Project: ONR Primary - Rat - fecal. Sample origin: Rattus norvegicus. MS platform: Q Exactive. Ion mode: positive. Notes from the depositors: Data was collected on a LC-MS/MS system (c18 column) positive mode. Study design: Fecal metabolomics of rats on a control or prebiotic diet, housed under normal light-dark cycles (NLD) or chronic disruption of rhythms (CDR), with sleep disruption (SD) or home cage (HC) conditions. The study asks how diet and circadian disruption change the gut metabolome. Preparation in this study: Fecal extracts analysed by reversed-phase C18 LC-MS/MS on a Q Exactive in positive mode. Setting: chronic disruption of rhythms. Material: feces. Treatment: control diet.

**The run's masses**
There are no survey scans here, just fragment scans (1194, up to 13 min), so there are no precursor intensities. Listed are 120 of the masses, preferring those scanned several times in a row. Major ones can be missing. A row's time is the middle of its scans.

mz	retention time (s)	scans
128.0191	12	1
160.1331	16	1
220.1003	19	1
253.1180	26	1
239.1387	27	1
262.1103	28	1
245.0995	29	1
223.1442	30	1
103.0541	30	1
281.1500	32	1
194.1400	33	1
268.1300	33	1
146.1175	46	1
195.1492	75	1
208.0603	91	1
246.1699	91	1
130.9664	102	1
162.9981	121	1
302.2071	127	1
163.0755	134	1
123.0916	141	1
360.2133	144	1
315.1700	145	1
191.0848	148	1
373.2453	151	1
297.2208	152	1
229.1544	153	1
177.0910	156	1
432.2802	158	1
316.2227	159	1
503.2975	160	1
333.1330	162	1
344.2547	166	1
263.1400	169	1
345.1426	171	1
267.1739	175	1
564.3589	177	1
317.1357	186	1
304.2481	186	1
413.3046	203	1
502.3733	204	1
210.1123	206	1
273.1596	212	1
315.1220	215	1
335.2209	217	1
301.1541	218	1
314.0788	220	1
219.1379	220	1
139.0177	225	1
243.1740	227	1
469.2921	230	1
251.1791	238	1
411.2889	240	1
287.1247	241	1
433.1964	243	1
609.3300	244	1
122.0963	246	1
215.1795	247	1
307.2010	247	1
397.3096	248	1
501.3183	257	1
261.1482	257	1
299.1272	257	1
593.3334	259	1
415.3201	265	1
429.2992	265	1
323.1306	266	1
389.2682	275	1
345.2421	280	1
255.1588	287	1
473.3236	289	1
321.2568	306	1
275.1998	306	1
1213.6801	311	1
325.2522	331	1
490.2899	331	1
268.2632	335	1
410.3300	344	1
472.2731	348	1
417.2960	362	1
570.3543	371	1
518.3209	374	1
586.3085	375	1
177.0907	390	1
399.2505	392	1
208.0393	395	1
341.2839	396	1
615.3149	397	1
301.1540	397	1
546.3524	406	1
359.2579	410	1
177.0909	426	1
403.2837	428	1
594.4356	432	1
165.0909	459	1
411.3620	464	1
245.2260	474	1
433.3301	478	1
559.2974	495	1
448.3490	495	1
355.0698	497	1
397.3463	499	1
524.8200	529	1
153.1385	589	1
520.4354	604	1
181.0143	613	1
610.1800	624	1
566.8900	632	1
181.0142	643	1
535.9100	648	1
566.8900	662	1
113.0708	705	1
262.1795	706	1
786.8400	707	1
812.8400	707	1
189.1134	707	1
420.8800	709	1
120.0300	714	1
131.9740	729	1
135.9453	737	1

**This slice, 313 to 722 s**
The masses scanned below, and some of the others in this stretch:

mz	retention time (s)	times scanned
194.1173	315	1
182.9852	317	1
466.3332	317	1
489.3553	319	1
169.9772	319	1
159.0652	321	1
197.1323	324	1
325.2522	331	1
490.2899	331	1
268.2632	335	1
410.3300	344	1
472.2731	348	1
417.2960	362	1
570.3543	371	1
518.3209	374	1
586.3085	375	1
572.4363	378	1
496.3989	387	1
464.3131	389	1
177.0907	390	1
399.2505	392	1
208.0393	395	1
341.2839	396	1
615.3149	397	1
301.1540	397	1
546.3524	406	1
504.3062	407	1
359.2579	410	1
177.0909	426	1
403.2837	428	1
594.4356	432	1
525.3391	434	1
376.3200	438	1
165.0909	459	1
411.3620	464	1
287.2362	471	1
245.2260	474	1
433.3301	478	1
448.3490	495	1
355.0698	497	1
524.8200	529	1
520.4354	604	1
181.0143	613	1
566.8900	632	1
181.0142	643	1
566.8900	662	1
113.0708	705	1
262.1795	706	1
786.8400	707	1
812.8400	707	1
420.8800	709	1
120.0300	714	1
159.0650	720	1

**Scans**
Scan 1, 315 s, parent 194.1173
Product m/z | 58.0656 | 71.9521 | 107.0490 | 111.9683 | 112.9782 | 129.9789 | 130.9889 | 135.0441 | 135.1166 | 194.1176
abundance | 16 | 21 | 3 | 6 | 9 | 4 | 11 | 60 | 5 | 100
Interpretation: Precursor loses C3H9N to 135.0441. Likely formula C11H16NO2 ([M]+, ion C11H16NO2+). (p = 0.81).
Chance of each structure for C11H16NO2 [M]+:
- (4-carboxyphenyl)methyl-trimethylazanium, C[N+](C)(C)Cc1ccc(C(=O)O)cc1, p=0.48
- (3-carboxyphenyl)methyl-trimethylazanium, C[N+](C)(C)Cc1cccc(C(=O)O)c1, p=0.03
- other, p=0.49

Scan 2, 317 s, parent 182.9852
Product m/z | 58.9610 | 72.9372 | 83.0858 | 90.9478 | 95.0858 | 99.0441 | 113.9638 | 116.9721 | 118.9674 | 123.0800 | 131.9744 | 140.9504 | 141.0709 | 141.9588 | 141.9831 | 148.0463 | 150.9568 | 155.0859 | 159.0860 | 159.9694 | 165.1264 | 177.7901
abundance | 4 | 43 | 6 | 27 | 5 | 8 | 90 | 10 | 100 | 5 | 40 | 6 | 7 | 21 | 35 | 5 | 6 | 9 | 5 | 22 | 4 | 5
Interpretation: Likely inorganic or metal-containing ion. (p = 0.80)

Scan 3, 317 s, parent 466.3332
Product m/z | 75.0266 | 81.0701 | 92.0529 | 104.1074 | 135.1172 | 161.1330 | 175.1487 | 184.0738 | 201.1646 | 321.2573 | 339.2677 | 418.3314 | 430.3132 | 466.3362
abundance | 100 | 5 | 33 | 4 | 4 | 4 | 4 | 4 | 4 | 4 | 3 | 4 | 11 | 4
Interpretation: Precursor loses 2 H2O to 430.3132. Peaks explained: 430.3132 C27H44NOS+, 92.0529 C3H10NS+, 75.0266 C3H7S+. [M+H]+ of C27H47NO3S; a weak lead is CSCCNC(=O)CCC(C)C1CCC2C3C(O)CC4CC(O)CCC4(C)C3CCC12C or something close to it. (p = 0.51).
Chance of each structure for C27H47NO3S [M+H]+:
- CSCCNC(=O)CCC(C)C1CCC2C3C(O)CC4CC(O)CCC4(C)C3CCC12C, p=0.20
- CSCCNC(=O)CCC(C)C1CCC2C3CCC4CC(O)CCC4(C)C3CC(O)C12C, p=0.08
- CSCCNC(=O)CCC(C)C1CCC2C3CC(O)C4CC(O)CCC4(C)C3CCC12C (in silico), p=0.05
- other, p=0.67

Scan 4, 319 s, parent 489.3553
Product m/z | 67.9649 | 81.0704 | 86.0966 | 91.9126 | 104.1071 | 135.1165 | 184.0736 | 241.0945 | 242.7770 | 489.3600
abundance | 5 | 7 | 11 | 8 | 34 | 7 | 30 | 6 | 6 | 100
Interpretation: By mass alone: 135.1165 C10H15+, 104.1071 C5H14NO+, 86.0966 C5H12N+, 81.0704 C6H9+. No confident formula. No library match.

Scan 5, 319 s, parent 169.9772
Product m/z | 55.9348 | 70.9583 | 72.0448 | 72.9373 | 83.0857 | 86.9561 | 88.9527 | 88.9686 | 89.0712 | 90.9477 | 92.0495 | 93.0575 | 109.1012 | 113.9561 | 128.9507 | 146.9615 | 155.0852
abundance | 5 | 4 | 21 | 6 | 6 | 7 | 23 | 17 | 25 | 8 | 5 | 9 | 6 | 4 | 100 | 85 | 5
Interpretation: Likely inorganic or metal-containing ion. (p = 0.80)

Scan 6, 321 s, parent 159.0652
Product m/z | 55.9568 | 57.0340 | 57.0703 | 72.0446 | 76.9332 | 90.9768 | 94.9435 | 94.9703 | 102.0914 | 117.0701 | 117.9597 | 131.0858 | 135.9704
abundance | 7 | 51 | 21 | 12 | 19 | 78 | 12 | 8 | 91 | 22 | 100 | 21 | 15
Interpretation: Assigned ions: 57.0703 C4H9+, 57.0340 C3H5O+. Best ion formula, uncertain: C7H11O4+.

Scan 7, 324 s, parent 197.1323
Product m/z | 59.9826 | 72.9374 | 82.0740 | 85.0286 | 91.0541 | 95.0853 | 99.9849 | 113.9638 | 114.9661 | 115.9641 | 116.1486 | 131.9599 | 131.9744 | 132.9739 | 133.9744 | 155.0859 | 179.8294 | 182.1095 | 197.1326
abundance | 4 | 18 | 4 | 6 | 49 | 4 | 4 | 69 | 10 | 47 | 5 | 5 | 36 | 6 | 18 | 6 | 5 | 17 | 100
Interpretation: Best ion formula, uncertain: C15H17+. This scan alone may not settle the call. Much of the strong signal is not assigned to this ion.

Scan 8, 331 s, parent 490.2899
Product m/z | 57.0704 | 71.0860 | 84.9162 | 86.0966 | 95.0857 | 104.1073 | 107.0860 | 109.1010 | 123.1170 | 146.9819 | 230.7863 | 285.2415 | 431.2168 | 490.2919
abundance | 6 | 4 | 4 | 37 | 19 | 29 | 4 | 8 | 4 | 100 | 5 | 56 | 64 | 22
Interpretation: Precursor loses C3H9N to 431.2168. Peaks explained: 431.2168 C19H37NaO7P+, 285.2415 C17H33O3+, 146.9819 C2H5NaO4P+. Tentatively the lipid LPC 14:0 (C22H46NO7P, [M+Na]+). (p = 0.67)

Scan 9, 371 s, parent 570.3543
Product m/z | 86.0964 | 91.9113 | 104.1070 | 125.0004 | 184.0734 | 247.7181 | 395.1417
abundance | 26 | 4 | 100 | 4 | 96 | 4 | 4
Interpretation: [M+H]+ of LPC 22:5, C30H52NO7P (rule-based lipid annotation). The chain is known only by its carbons and double bonds.

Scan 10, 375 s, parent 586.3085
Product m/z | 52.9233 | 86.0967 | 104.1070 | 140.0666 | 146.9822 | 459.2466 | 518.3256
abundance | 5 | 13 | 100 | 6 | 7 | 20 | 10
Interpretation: By mass alone: 104.1070 C5H14NO+, 86.0967 C5H12N+. No confident formula. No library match.

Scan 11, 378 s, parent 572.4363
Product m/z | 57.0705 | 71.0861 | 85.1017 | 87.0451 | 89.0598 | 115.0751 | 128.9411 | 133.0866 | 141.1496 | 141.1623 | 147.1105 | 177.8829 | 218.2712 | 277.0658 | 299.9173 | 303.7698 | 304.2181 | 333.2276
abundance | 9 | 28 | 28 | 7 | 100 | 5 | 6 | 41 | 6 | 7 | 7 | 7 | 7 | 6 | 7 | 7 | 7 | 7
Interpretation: Fragments: 133.0866 C6H13O3+, 89.0598 C4H9O2+, 85.1017 C6H13+, 71.0861 C5H11+. Likely formula C28H58O10 ([M+NH4]+, ion C28H62NO10+). (p = 0.94). Class: Organooxygen compounds.
Chance of each structure for C28H58O10 [M+NH4]+:
- CCCCCCCCCCOCCOCCOCCOCCOCCOCCOCCOCCOCCO, p=0.53
- CC(C)CCCCCCCOCCOCCOCCOCCOCCOCCOCCOCCOCCO, p=0.04
- other, p=0.43

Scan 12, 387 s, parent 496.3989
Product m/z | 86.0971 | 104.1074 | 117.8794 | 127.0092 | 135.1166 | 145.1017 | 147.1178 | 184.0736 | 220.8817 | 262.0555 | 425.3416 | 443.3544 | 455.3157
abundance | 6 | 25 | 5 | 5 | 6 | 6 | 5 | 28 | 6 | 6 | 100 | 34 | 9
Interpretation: Ion formula C29H54NO5+; adduct and structure open. (p = 1.00) Class: Steroids and steroid derivatives.

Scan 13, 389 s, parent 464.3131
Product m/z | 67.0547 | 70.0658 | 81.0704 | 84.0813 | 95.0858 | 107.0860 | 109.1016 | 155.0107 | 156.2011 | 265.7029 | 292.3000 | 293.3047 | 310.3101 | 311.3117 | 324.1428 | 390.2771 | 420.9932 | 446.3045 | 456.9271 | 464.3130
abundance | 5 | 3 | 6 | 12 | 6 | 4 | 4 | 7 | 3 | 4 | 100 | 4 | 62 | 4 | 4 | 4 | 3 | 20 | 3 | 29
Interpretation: Likely formula C23H46NO6P ([M+H]+, ion C23H47NO6P+). (p = 0.96).
Chance of each structure for C23H46NO6P [M+H]+:
- CCCCCC=CCC=CCCCCCCCCNCCOP(=O)(O)OCC(O)CO (in silico), p=0.13
- other, p=0.87

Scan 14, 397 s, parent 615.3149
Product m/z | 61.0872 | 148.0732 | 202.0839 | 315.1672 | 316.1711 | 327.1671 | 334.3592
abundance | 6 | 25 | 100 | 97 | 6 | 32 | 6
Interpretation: Likely formula C33H44N4O6 ([M+Na]+, ion C33H44N4NaO6+). (p = 0.97). Class: Tetrapyrroles and derivatives.
Chance of each structure for C33H44N4O6 [M+Na]+:
- C=CC1=C(C)C(Cc2[nH]c(CC3=C(CCC(=O)O)C(C)C(=CC4NC(=O)C(C)C4CC)N3)c(CCC(=O)O)c2C)NC1=O, p=0.14
- other, p=0.86

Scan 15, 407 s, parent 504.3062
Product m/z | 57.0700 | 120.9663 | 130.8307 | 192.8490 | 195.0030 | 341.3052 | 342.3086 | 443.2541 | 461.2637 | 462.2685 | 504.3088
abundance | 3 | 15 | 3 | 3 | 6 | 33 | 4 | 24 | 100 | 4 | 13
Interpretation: Lipid LPE 18:0 (C23H48NO7P, [M+Na]+), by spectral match. The spectrum gives chain length, not branching or attachment site.

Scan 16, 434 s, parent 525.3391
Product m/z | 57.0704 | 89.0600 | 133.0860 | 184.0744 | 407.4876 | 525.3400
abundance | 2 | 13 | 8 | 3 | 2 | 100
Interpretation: By mass alone: 133.0860 C6H13O3+, 89.0600 C4H9O2+, 57.0704 C4H9+. No confident formula. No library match.

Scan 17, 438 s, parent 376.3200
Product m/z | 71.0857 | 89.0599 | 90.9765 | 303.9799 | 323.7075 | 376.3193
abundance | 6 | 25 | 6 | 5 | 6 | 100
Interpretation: Best ion formula, uncertain: C24H42NO2+. (p = 0.59)

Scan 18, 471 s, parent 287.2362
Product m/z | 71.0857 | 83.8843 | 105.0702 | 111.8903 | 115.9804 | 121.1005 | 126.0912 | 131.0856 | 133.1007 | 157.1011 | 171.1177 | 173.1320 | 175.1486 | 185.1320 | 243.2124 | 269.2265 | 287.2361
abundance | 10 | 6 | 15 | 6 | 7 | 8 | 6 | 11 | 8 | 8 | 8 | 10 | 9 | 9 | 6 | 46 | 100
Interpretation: Ion formula C20H31O+; adduct and structure open. (p = 1.00) Class: Fatty Acyls.

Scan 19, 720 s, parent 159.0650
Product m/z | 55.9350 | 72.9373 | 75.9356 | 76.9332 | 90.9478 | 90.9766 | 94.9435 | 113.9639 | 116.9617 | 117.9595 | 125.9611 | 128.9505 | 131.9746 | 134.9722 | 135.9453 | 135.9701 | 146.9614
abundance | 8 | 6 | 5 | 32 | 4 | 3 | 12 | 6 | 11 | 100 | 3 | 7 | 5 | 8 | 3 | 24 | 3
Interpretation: Likely inorganic or metal-containing ion. (p = 0.80)

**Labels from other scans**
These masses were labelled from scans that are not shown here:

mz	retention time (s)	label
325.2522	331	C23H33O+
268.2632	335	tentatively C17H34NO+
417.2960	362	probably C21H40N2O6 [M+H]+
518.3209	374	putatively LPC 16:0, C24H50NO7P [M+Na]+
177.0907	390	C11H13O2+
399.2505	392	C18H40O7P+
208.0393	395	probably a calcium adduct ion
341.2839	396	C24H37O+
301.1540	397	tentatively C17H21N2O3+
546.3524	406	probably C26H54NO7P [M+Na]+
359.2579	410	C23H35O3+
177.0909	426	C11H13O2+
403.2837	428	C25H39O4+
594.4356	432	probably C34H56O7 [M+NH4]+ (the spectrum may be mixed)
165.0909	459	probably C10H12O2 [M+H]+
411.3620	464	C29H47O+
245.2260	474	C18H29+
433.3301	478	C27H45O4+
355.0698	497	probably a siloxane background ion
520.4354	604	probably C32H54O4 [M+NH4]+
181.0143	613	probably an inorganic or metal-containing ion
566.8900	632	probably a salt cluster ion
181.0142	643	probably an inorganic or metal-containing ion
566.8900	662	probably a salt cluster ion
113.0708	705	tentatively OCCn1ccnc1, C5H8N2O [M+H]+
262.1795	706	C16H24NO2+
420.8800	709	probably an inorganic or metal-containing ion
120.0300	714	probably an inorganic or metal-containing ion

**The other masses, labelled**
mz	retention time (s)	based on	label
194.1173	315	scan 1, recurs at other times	probably C11H16NO2 [M]+ (perhaps background, or a peak's tail)
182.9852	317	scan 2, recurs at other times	probably an inorganic or metal-containing ion (perhaps background, or a peak's tail)
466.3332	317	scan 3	tentatively CSCCNC(=O)CCC(C)C1CCC2C3C(O)CC4CC(O)CCC4(C)C3CCC12C or an isomer, C27H47NO3S [M+H]+
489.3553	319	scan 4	unknown
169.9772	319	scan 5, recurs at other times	probably an inorganic or metal-containing ion (perhaps background, or a peak's tail)
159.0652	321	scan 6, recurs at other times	tentatively C7H11O4+ (perhaps background, or a peak's tail)
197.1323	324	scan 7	tentatively C15H17+ (the spectrum may be mixed)
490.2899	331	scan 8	tentatively LPC 14:0, C22H46NO7P [M+Na]+
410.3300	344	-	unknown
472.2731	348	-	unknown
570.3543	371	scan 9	LPC 22:5, C30H52NO7P [M+H]+
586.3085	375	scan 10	unknown
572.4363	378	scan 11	probably C28H58O10 [M+NH4]+
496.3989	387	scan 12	C29H54NO5+
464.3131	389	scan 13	probably C23H46NO6P [M+H]+
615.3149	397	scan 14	probably C33H44N4O6 [M+Na]+
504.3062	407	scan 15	putatively LPE 18:0, C23H48NO7P [M+Na]+
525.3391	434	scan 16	unknown
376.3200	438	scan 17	tentatively C24H42NO2+
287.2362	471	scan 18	C20H31O+
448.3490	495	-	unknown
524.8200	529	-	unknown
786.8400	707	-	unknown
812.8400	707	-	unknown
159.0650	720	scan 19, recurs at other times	probably an inorganic or metal-containing ion (perhaps background, or a peak's tail)